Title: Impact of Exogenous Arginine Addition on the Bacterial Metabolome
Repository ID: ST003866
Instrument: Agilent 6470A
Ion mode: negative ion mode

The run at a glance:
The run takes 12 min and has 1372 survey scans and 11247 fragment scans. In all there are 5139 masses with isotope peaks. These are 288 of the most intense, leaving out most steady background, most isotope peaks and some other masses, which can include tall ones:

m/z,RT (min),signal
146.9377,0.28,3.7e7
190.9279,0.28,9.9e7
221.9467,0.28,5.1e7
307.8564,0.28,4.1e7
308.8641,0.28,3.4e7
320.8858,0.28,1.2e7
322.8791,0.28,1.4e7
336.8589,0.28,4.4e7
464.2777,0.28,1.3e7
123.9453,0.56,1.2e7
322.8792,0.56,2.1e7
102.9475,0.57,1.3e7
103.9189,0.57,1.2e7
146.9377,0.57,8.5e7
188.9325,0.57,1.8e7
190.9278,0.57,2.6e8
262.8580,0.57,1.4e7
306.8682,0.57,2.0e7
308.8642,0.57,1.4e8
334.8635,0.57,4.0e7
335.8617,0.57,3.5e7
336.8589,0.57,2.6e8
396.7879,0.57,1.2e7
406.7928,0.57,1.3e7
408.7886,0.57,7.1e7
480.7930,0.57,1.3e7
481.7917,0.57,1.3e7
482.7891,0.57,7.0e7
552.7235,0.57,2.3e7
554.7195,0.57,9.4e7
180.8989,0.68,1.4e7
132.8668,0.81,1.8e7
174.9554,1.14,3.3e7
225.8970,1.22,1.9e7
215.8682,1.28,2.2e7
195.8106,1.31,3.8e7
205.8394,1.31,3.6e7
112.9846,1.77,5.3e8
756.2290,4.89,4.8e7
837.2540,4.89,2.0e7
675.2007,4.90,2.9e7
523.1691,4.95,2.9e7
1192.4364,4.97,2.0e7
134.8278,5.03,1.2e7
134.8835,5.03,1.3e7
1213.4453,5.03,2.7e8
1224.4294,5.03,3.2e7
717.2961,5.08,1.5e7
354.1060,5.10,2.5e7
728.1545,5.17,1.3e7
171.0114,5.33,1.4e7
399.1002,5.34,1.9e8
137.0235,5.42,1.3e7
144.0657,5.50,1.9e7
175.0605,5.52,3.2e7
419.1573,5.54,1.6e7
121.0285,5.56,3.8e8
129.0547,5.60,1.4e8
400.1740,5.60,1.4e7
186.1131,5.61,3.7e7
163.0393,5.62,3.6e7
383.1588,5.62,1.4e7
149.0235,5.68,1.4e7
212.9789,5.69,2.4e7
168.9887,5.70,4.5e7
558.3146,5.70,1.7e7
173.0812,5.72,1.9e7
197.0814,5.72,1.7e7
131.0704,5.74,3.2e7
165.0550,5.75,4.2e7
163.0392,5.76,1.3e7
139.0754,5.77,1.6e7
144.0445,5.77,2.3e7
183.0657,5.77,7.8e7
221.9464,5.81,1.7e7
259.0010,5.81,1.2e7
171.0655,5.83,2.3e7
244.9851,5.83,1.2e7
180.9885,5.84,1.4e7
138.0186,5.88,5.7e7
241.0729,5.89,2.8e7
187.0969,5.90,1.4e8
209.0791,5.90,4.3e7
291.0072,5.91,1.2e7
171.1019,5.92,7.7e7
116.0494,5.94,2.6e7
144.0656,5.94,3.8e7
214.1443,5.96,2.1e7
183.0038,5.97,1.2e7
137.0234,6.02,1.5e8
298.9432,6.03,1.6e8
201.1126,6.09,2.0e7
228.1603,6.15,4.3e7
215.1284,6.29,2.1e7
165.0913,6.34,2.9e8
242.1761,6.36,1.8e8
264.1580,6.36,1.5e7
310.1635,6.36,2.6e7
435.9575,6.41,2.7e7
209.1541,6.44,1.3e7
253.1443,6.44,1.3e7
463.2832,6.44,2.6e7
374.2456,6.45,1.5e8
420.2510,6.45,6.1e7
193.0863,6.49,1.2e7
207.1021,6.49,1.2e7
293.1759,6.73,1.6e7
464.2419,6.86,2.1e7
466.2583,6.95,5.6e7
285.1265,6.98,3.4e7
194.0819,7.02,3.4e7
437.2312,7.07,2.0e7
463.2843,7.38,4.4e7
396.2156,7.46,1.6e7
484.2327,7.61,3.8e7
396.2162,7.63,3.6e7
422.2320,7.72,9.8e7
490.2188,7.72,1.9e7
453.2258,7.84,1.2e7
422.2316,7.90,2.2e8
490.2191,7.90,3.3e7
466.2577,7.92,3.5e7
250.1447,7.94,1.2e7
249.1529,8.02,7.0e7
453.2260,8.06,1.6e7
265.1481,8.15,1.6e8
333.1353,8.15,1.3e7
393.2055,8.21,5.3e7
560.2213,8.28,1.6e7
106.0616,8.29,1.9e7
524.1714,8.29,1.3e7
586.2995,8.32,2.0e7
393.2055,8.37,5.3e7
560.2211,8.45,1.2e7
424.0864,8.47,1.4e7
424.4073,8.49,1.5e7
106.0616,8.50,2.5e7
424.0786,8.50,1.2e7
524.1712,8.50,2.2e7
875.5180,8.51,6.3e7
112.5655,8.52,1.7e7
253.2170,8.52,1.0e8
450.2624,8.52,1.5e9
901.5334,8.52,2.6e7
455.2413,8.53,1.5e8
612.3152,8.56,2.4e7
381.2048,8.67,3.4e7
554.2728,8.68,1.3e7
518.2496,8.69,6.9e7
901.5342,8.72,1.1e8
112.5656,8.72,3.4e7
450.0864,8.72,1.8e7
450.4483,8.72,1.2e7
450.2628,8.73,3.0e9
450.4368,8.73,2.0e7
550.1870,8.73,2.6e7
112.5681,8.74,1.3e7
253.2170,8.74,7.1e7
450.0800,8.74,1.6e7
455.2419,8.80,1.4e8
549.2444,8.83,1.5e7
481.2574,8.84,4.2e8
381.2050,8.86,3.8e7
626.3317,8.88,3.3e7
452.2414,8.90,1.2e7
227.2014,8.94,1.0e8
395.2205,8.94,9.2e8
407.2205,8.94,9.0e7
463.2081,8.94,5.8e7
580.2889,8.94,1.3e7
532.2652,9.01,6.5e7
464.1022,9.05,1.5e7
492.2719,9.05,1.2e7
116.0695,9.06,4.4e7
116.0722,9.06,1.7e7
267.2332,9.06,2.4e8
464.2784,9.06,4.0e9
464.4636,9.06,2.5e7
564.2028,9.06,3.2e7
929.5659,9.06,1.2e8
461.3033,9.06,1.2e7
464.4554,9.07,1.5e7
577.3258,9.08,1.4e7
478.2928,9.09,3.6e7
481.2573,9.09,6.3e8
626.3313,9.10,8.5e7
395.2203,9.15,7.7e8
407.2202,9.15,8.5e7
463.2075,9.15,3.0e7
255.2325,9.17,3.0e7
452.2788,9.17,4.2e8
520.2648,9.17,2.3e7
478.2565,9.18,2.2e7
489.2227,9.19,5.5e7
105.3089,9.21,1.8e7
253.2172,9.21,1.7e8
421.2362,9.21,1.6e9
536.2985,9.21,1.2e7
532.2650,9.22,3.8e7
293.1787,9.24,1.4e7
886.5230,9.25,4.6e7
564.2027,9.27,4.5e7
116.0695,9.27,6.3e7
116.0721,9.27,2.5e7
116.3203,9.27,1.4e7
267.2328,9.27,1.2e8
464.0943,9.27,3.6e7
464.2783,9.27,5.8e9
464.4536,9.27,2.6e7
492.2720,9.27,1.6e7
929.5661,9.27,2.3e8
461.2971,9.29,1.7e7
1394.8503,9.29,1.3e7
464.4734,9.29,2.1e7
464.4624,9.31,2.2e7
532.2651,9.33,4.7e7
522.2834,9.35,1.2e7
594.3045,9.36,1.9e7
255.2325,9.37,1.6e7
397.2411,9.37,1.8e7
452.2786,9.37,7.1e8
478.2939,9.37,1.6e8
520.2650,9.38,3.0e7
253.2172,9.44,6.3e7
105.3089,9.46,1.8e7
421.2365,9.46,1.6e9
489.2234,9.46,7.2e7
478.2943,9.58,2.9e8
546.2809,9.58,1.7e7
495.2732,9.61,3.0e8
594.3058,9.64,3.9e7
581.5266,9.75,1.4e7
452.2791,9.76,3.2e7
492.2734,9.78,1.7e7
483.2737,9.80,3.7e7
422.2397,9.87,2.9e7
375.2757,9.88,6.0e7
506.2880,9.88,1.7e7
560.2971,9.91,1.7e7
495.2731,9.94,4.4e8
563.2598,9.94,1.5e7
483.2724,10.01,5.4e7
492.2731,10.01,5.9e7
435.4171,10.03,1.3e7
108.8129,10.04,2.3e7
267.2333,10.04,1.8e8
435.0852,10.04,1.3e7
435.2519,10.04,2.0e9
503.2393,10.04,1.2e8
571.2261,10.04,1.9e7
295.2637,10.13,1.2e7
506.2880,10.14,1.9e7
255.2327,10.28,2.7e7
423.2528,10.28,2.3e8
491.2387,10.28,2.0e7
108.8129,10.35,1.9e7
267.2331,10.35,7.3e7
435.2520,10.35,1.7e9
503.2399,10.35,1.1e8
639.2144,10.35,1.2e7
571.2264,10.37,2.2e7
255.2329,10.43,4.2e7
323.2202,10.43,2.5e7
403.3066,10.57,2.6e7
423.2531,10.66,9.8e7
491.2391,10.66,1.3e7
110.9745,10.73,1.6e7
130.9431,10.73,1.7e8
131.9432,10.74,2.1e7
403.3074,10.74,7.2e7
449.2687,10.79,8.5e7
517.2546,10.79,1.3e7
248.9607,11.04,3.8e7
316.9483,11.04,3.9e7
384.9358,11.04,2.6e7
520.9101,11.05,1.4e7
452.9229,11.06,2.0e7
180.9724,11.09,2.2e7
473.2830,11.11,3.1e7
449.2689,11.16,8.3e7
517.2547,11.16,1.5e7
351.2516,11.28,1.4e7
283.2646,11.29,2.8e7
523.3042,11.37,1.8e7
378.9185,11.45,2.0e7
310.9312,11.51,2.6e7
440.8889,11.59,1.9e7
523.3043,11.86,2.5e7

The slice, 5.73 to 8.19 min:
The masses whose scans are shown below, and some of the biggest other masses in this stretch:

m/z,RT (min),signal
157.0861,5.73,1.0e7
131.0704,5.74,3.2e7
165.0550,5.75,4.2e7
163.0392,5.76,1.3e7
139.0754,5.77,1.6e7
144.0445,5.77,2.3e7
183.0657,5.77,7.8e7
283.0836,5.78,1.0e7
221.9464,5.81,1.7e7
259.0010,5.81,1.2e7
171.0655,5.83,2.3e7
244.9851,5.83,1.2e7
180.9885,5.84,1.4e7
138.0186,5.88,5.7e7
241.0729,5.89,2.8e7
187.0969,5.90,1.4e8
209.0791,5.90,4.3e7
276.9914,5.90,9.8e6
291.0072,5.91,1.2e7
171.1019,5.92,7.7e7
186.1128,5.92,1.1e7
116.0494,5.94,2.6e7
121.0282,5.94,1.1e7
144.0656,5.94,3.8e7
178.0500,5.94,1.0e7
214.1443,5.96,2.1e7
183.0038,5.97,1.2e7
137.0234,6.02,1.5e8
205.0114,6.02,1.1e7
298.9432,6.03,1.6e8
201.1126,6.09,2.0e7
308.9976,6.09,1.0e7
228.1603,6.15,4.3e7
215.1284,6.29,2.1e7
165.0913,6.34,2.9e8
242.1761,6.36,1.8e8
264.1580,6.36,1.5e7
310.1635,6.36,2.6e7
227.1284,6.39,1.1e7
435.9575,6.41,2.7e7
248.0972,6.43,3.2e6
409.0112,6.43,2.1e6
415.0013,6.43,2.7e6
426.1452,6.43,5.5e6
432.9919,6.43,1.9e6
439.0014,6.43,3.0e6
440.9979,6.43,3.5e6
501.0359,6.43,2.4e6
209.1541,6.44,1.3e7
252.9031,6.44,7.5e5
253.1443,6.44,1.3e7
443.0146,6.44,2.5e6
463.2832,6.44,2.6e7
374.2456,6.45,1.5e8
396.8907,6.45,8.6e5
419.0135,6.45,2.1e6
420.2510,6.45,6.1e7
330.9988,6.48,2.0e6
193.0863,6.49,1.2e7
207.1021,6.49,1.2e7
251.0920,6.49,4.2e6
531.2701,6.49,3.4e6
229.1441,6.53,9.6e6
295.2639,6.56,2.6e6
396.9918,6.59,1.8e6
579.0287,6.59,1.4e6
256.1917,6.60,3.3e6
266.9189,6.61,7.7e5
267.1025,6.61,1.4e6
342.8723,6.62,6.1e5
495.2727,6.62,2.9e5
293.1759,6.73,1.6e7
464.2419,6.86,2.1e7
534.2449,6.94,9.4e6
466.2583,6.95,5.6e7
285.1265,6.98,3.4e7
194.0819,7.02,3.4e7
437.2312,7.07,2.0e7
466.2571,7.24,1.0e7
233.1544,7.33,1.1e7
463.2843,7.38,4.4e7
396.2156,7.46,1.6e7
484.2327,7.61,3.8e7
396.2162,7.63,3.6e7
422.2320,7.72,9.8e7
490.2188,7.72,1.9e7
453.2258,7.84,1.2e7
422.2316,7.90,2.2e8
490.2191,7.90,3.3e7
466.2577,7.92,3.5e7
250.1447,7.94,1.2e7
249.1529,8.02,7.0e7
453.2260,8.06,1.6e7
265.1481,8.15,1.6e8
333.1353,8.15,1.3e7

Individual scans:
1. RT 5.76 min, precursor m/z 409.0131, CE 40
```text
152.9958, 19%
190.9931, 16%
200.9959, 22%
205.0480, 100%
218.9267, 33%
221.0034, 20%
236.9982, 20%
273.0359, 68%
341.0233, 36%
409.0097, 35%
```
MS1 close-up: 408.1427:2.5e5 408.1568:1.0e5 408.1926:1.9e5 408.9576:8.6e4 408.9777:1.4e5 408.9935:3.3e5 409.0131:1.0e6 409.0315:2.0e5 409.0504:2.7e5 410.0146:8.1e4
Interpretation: Tentative formulas, best first: C11H15N4O7P2S-, score 0.11.

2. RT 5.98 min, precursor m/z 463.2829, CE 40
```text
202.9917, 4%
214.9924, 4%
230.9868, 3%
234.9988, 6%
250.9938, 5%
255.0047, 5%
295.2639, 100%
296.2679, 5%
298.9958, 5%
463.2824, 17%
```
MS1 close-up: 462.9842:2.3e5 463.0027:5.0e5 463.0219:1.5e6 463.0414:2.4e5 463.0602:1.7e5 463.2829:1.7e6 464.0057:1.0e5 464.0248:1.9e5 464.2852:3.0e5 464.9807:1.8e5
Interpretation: Tentative composition C23H44O7P-. This spectrum alone may not be enough to confirm it. Estimated probability 0.56. The spectrum may be mixed.

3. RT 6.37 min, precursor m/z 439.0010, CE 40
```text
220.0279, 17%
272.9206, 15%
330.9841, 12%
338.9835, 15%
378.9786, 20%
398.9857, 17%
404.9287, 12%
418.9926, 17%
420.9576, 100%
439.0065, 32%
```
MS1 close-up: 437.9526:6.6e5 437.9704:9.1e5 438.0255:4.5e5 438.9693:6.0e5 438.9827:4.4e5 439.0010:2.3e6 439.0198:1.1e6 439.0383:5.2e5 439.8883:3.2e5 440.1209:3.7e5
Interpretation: Not annotated. The spectrum may be mixed.

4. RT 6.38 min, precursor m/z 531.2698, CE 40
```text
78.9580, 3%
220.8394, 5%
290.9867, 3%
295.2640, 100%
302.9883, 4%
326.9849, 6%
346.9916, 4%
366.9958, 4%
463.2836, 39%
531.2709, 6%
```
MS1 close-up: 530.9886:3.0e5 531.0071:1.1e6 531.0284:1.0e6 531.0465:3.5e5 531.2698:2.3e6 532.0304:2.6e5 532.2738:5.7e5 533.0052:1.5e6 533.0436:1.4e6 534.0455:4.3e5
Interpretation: Tentative composition C24H45NaO9P-. This ion alone may not settle the call. Estimated probability 0.58. The spectrum may be mixed.

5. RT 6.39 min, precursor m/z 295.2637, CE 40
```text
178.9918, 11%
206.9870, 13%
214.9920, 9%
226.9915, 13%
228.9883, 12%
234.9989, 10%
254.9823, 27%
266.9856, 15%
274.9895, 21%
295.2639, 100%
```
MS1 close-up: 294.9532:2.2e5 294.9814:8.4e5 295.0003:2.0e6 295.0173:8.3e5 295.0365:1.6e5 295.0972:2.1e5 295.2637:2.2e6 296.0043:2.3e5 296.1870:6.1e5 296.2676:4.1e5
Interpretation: Likely formula C19H36O2 ([M-H]-, ion C19H35O2-). The spectrum may be mixed.

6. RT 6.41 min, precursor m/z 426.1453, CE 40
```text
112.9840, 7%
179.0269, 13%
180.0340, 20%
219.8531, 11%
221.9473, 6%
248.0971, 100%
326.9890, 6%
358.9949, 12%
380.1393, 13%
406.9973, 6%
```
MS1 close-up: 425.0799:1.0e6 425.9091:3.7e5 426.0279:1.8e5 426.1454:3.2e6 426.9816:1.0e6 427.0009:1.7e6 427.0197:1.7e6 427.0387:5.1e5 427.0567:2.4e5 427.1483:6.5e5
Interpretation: Ion formula C17H24N5O6S-; adduct and structure open. Estimated probability 0.96.

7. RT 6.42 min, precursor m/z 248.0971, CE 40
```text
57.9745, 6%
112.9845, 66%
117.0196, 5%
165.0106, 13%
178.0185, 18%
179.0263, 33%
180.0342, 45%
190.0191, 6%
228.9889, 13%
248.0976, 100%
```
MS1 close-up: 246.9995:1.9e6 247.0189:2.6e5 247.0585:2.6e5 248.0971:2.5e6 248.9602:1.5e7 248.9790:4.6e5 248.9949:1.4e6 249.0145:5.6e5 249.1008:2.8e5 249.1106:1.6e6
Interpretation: Comes out with scan 6, whose fragments include this mass, so it may be a piece broken off in the ion source. Going by this scan only: Likely formula C11H15N5S ([M-H]-, ion C11H14N5S-). Estimated probability 0.96.
Possible structures for C11H15N5S [M-H]- (probability): N-(3-methylbut-2-enyl)-2-methylsulfanyl-7H-purin-6-amine, CSc1nc(NCC=C(C)C)c2[nH]cnc2n1 (0.43) | N-(3-methylbut-2-enyl)-8-methylsulfanyl-7H-purin-6-amine, CSc1nc2ncnc(NCC=C(C)C)c2[nH]1 (0.09) | something else (0.48)

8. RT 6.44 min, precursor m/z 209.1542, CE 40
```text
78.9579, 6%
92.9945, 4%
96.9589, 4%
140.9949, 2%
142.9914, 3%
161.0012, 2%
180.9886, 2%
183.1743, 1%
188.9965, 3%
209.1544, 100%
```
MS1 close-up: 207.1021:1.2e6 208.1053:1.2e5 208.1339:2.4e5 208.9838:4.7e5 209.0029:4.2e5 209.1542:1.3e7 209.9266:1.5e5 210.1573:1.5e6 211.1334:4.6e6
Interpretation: No confident match or formula.

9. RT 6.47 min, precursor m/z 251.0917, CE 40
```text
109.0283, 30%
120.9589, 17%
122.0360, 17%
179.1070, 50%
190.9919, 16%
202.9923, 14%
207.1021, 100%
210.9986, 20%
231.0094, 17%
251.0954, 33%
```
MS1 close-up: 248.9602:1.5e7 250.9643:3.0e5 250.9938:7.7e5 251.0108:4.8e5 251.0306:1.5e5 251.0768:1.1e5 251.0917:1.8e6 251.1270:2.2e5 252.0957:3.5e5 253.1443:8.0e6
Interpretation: Likely formula C13H16O5 ([M-H]-, ion C13H15O5-). Estimated probability 0.97.

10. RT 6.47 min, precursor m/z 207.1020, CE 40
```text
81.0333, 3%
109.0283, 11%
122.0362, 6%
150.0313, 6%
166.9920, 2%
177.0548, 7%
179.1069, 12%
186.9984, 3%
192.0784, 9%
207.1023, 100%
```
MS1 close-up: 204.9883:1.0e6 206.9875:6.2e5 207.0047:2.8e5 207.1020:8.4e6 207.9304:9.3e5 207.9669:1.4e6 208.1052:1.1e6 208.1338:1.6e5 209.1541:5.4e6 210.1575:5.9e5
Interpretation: Tentative composition C12H15O3-. Estimated probability 0.79.

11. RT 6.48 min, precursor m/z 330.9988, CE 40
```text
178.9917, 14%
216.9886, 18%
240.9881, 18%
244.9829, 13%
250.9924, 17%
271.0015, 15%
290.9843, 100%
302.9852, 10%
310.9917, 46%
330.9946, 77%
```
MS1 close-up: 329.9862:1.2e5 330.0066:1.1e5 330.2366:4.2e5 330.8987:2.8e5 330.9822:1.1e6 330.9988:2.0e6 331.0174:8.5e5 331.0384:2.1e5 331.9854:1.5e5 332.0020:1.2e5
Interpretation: Likely metal adduct ion. Estimated probability 0.56. The spectrum may be mixed.

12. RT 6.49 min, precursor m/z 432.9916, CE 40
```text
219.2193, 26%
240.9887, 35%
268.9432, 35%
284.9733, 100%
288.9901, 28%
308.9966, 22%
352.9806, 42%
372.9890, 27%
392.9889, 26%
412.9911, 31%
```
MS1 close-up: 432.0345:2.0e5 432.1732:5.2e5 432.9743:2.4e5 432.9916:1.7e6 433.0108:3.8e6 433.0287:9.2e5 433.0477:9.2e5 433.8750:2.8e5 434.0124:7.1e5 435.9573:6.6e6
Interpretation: Likely metal adduct ion. Estimated probability 0.60. The spectrum may be mixed.

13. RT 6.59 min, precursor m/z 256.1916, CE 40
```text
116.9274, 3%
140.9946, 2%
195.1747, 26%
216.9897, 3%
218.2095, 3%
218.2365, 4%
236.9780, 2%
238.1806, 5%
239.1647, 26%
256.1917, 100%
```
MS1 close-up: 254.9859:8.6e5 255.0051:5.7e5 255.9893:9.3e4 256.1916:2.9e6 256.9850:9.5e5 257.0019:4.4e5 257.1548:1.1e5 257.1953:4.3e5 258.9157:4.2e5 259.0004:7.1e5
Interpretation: Likely formula C14H27NO3 ([M-H]-, ion C14H26NO3-). Estimated probability 0.96. Likely class: Fatty Acyls.
Possible structures for C14H27NO3 [M-H]- (probability): 14-amino-14-oxotetradecanoic acid, NC(=O)CCCCCCCCCCCCC(=O)O (in silico) (0.20) | something else (0.80)

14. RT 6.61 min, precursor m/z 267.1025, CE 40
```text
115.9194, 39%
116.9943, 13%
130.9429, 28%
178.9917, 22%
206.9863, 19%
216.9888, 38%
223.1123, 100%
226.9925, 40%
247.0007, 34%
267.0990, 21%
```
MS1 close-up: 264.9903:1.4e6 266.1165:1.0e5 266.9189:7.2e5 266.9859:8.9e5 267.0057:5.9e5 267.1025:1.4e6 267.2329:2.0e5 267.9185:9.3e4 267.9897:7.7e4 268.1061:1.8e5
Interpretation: Likely formula C17H16O3 ([M-H]-, ion C17H15O3-). The spectrum may be mixed.

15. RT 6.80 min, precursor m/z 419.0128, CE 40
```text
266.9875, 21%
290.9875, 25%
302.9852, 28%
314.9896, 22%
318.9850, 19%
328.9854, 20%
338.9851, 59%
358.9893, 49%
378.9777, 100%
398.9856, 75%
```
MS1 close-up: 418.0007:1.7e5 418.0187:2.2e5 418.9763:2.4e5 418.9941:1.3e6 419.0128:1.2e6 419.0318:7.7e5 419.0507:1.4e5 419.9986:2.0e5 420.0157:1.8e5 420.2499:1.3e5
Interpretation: Mass differences fit C2H4O2 to 358.9893. The spectrum may be mixed.

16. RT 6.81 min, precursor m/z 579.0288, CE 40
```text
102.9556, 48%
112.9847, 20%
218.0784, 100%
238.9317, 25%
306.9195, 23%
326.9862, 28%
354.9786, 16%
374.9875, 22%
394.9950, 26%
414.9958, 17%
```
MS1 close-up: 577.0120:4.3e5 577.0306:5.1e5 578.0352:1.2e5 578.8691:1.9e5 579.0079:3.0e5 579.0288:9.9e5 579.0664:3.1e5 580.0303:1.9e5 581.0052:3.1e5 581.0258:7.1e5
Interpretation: Not annotated.

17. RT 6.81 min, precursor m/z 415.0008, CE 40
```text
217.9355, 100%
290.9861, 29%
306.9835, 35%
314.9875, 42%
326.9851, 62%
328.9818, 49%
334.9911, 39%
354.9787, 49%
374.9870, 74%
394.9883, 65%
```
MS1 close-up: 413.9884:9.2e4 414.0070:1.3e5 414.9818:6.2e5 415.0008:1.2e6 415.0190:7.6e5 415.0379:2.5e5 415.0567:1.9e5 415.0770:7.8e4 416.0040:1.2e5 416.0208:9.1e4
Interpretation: Likely inorganic or metal-containing ion. This scan alone may not settle the call. Estimated probability 0.78. The spectrum may be mixed.

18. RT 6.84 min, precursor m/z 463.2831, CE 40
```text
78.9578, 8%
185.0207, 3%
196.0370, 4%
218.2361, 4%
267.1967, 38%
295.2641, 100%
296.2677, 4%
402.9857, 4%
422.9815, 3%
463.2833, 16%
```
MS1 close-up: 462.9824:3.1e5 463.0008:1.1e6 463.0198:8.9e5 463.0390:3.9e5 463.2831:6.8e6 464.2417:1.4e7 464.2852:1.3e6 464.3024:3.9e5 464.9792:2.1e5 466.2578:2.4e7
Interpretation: Likely formula C23H45O7P ([M-H]-, ion C23H44O7P-). Estimated probability 0.90. Likely class: Glycerophospholipids.

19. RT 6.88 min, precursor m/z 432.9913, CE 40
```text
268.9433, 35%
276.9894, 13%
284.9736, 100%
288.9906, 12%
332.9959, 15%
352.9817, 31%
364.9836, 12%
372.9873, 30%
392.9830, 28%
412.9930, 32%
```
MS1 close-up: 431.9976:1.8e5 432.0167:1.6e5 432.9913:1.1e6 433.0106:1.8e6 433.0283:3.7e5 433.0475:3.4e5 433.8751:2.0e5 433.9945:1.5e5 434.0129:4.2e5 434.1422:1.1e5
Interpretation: Likely metal adduct ion. Estimated probability 0.60. The spectrum may be mixed.

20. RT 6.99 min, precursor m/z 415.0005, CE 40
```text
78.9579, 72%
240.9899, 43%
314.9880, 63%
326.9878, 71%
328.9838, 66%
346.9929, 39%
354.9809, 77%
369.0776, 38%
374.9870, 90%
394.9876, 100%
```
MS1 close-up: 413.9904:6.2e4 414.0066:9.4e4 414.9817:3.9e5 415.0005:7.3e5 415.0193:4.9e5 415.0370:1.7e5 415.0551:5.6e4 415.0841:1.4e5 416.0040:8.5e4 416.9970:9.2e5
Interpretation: Likely inorganic or metal-containing ion. This scan alone may not settle the call. Estimated probability 0.78. The spectrum may be mixed.

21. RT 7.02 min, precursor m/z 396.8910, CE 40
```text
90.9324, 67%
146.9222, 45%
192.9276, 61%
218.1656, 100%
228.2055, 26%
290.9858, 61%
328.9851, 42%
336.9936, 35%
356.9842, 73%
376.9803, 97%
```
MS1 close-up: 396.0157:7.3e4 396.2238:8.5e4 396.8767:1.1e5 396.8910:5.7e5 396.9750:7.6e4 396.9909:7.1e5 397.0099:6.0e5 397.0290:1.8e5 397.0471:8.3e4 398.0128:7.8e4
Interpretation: Likely inorganic or metal-containing ion. Estimated probability 0.80. The spectrum may be mixed.

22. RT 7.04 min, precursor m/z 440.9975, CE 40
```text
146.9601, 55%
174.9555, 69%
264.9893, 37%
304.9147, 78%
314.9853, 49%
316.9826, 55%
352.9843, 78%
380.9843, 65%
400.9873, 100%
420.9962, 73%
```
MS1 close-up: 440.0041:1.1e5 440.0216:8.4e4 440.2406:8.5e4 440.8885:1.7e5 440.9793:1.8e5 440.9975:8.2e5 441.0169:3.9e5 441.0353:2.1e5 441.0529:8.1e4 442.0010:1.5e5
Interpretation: Likely inorganic or metal-containing ion. This scan alone may not settle the call. Estimated probability 0.78. The spectrum may be mixed.

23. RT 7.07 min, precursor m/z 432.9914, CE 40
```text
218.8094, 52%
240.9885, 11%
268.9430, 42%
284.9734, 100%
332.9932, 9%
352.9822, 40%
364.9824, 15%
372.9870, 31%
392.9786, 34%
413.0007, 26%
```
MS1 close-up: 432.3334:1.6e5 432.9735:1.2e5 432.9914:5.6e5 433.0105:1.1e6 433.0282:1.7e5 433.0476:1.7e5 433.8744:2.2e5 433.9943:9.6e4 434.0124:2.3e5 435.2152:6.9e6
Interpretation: Likely metal adduct ion. Estimated probability 0.60. The spectrum may be mixed.

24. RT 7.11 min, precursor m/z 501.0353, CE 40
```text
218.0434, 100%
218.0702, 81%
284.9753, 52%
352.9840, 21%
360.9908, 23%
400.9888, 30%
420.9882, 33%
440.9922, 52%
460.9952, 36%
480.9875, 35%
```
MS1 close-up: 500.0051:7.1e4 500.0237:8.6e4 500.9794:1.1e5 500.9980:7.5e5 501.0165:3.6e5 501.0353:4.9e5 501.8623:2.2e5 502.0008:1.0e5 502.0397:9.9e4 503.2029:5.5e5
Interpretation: Not annotated. The spectrum may be mixed.

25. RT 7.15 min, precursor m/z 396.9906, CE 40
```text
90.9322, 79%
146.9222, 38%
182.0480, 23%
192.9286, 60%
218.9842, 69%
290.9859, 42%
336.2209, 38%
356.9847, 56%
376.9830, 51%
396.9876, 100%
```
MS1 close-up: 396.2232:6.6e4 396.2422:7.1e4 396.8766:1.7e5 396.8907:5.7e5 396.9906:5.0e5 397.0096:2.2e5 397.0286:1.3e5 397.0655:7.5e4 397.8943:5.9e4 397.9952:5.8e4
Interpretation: Likely inorganic or metal-containing ion. Estimated probability 0.65. The spectrum may be mixed.

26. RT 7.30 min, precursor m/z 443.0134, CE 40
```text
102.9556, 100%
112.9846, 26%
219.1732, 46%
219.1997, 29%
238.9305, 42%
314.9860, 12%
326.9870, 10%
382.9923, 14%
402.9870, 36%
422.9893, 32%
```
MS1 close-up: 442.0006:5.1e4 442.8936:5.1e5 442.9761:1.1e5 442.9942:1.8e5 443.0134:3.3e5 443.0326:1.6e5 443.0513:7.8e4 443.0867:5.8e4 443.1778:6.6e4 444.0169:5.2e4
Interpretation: Likely inorganic or metal-containing ion. This scan alone may not settle the call. Estimated probability 0.78. The spectrum may be mixed.

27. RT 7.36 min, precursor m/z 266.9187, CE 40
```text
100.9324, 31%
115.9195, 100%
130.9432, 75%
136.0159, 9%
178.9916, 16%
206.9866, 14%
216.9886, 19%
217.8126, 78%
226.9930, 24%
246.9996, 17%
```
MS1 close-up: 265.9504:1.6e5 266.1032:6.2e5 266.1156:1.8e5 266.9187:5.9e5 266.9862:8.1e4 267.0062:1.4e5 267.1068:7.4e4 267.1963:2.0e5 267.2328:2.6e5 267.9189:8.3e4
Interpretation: Likely metal adduct ion. Estimated probability 0.61. The spectrum may be mixed.

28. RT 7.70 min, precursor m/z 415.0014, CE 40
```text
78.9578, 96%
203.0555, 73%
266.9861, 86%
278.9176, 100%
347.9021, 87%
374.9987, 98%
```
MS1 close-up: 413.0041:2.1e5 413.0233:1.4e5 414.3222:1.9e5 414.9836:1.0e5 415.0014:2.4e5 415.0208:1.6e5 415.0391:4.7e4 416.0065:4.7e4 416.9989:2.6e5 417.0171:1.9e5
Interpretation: Likely inorganic or metal-containing ion. Estimated probability 0.65. The spectrum may be mixed.

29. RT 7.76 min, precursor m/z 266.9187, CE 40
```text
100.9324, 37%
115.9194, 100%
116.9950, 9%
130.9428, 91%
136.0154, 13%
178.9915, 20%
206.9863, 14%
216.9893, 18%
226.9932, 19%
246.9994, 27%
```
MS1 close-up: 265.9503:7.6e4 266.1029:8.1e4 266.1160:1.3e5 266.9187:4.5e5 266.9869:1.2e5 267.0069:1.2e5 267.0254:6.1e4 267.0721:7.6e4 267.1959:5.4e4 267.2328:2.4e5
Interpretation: Likely metal adduct ion. Estimated probability 0.61. The spectrum may be mixed.

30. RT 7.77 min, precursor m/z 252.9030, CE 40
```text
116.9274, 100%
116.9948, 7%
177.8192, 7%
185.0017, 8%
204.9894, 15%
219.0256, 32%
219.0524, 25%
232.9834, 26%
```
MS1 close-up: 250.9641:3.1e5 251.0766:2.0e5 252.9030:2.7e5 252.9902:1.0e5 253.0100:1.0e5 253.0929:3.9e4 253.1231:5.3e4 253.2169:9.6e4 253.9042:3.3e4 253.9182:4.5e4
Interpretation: Likely inorganic or metal-containing ion. Estimated probability 0.80. The spectrum may be mixed.

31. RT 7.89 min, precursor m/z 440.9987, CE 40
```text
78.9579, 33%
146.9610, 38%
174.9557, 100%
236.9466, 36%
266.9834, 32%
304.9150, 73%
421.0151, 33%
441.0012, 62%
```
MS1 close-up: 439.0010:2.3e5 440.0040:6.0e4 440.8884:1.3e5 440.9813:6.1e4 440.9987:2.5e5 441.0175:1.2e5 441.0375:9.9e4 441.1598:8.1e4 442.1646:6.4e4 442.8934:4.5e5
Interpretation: Likely inorganic or metal-containing ion. Estimated probability 0.80. The spectrum may be mixed.

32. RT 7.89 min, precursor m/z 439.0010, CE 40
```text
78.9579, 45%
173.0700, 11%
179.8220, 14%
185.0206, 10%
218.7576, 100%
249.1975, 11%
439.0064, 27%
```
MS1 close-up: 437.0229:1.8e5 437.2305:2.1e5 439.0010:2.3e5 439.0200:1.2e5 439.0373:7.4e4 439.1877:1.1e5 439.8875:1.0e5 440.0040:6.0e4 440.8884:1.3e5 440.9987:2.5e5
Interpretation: Likely inorganic or metal-containing ion. Estimated probability 0.65. The spectrum may be mixed.

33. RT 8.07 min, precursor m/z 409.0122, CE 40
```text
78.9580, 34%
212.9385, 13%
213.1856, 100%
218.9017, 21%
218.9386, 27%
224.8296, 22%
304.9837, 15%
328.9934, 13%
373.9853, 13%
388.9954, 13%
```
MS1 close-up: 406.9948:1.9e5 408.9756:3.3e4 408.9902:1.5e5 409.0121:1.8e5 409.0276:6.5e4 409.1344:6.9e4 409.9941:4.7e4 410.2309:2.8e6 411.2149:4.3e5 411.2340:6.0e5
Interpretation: Likely inorganic or metal-containing ion. Estimated probability 0.65. The spectrum may be mixed.

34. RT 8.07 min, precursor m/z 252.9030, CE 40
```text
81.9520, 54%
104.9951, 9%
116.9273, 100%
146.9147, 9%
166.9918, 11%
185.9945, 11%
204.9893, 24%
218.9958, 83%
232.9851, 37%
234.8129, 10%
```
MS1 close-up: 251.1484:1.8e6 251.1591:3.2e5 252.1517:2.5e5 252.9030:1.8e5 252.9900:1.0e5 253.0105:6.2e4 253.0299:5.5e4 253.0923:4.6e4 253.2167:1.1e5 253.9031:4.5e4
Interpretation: Likely inorganic or metal-containing ion. This scan alone may not settle the call. Estimated probability 0.78. The spectrum may be mixed.

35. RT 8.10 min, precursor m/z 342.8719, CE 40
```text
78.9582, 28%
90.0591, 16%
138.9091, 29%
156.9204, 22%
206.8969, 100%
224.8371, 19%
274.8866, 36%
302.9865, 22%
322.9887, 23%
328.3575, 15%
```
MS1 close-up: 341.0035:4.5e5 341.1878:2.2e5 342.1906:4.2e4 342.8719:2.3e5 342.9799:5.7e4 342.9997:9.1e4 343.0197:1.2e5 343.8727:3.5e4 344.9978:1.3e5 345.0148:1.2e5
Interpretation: Likely inorganic or metal-containing ion. Estimated probability 0.80. The spectrum may be mixed.

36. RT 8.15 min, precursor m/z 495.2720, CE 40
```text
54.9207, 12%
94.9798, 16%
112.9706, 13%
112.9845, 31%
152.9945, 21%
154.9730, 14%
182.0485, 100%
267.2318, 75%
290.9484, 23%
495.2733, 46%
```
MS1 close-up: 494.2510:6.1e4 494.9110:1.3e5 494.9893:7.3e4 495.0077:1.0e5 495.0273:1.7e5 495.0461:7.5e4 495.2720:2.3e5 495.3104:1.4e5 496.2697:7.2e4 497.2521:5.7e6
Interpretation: Tentative composition C23H44O9P-. Estimated probability 0.75. Likely class: Glycerophospholipids. The spectrum may be mixed.

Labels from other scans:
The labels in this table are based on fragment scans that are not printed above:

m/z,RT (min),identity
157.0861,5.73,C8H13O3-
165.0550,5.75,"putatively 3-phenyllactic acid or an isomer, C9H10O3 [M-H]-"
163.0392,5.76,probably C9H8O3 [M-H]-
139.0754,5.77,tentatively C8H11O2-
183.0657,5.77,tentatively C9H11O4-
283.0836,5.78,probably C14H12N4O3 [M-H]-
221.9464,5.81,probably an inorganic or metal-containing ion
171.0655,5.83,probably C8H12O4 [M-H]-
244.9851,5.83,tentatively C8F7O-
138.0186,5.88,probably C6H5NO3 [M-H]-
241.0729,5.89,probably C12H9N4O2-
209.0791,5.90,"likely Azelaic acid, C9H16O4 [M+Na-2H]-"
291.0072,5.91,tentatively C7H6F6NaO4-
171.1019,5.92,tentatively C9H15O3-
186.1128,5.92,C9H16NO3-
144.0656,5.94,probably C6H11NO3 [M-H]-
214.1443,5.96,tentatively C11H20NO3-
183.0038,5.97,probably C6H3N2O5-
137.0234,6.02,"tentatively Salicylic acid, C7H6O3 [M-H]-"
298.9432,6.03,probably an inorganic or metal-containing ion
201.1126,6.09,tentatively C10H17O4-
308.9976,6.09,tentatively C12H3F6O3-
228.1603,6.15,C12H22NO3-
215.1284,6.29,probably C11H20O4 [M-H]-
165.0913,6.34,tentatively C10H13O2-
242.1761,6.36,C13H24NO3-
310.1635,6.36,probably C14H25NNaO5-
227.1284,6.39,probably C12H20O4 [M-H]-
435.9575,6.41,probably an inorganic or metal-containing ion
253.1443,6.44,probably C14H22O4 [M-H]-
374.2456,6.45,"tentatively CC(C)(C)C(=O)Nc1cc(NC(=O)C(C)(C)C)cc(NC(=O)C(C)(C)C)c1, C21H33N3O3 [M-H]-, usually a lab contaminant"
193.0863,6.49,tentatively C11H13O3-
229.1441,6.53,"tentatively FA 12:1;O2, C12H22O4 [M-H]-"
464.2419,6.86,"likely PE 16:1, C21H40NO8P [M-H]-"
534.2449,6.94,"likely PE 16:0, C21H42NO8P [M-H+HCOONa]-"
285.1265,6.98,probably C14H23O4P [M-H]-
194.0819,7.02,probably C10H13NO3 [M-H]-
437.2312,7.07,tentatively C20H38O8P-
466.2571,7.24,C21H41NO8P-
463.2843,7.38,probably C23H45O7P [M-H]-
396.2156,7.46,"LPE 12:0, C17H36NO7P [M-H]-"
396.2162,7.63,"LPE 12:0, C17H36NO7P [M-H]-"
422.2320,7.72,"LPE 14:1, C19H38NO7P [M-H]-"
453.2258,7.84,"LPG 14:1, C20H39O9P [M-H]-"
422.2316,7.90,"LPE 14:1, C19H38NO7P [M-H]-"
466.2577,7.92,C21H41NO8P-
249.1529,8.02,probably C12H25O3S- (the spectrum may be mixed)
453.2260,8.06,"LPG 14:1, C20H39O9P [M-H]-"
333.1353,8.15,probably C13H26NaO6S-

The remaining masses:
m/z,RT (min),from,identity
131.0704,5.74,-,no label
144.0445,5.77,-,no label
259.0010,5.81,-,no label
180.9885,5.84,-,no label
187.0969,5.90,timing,probably [M-H]- of the molecule that gives 209.0791 (likely Azelaic acid)
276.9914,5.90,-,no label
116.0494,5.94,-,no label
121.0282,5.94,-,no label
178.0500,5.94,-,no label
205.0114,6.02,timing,probably [M-H+HCOONa]- of the molecule that gives 137.0234 (tentatively Salicylic acid)
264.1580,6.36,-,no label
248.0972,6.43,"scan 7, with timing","C11H14N5S-, probably an in-source fragment of the molecule that gives 426.1452 (C17H24N5O6S-)"
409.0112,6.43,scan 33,probably an inorganic or metal-containing ion
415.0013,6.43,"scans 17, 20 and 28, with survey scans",probably an isotope peak of 413.0045
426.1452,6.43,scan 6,C17H24N5O6S-
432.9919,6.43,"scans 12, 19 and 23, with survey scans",probably an isotope peak of 430.9951
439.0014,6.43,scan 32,probably an inorganic or metal-containing ion
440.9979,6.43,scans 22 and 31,probably an inorganic or metal-containing ion
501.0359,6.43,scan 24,no label
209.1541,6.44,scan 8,no label
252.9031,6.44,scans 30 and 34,probably an inorganic or metal-containing ion
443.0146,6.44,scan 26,probably an inorganic or metal-containing ion
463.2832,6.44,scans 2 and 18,probably C23H45O7P [M-H]-
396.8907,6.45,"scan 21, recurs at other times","probably an inorganic or metal-containing ion (perhaps background, or a peak's tail)"
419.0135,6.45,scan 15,no label
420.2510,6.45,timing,"probably [M+HCOO]- of the molecule that gives 374.2456 (C21H33N3O3), usually a lab contaminant"
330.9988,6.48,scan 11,probably a metal adduct ion
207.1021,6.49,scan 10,tentatively C12H15O3-
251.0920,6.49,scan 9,probably C13H16O5 [M-H]-
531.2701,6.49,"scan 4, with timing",probably [M-H+HCOONa]- of the molecule that gives 463.2832 (C23H45O7P)
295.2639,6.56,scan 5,probably C19H36O2 [M-H]- (the spectrum may be mixed)
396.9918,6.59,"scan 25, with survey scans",probably an isotope peak of 394.9947
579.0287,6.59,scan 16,no label
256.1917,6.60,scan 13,probably C14H27NO3 [M-H]-
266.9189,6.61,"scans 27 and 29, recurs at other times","probably a metal adduct ion (perhaps background, or a peak's tail)"
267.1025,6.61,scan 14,probably C17H16O3 [M-H]- (the spectrum may be mixed)
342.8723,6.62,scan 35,probably an inorganic or metal-containing ion
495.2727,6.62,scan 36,tentatively C23H44O9P- (the spectrum may be mixed)
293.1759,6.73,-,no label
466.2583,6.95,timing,probably [M-H]- of the molecule that gives 534.2449 (likely PE 16:0)
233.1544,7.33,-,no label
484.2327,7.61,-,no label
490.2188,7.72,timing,probably [M-H+HCOONa]- of the molecule that gives 422.2320 (LPE 14:1)
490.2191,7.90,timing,probably [M-H+HCOONa]- of the molecule that gives 422.2316 (LPE 14:1)
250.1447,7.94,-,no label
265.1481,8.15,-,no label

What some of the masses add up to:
- At 5.90 min, 2 masses probably come from one molecule, likely Azelaic acid (C9H16O4): 209.0791 [M+Na-2H]- and 187.0969 [M-H]-.
- At 6.02 min, 2 masses probably come from one molecule, tentatively Salicylic acid (C7H6O3): 137.0234 [M-H]- and 205.0114 [M-H+HCOONa]-.
- At 6.44 min, 2 masses probably come from one molecule, C23H45O7P: 463.2832 [M-H]- and 531.2701 [M-H+HCOONa]-.
- At 6.45 min, 2 masses probably come from one molecule, tentatively CC(C)(C)C(=O)Nc1cc(NC(=O)C(C)(C)C)cc(NC(=O)C(C)(C)C)c1 (C21H33N3O3), usually a lab contaminant: 374.2456 [M-H]- and 420.2510 [M+HCOO]-.
- At 6.94 min, 2 masses probably come from one molecule, likely PE 16:0 (C21H42NO8P): 534.2449 [M-H+HCOONa]- and 466.2583 [M-H]-.
- At 7.72 min, 2 masses probably come from one molecule, LPE 14:1 (C19H38NO7P): 422.2320 [M-H]- and 490.2188 [M-H+HCOONa]-.
- At 7.90 min, 2 masses probably come from one molecule, LPE 14:1 (C19H38NO7P): 422.2316 [M-H]- and 490.2191 [M-H+HCOONa]-.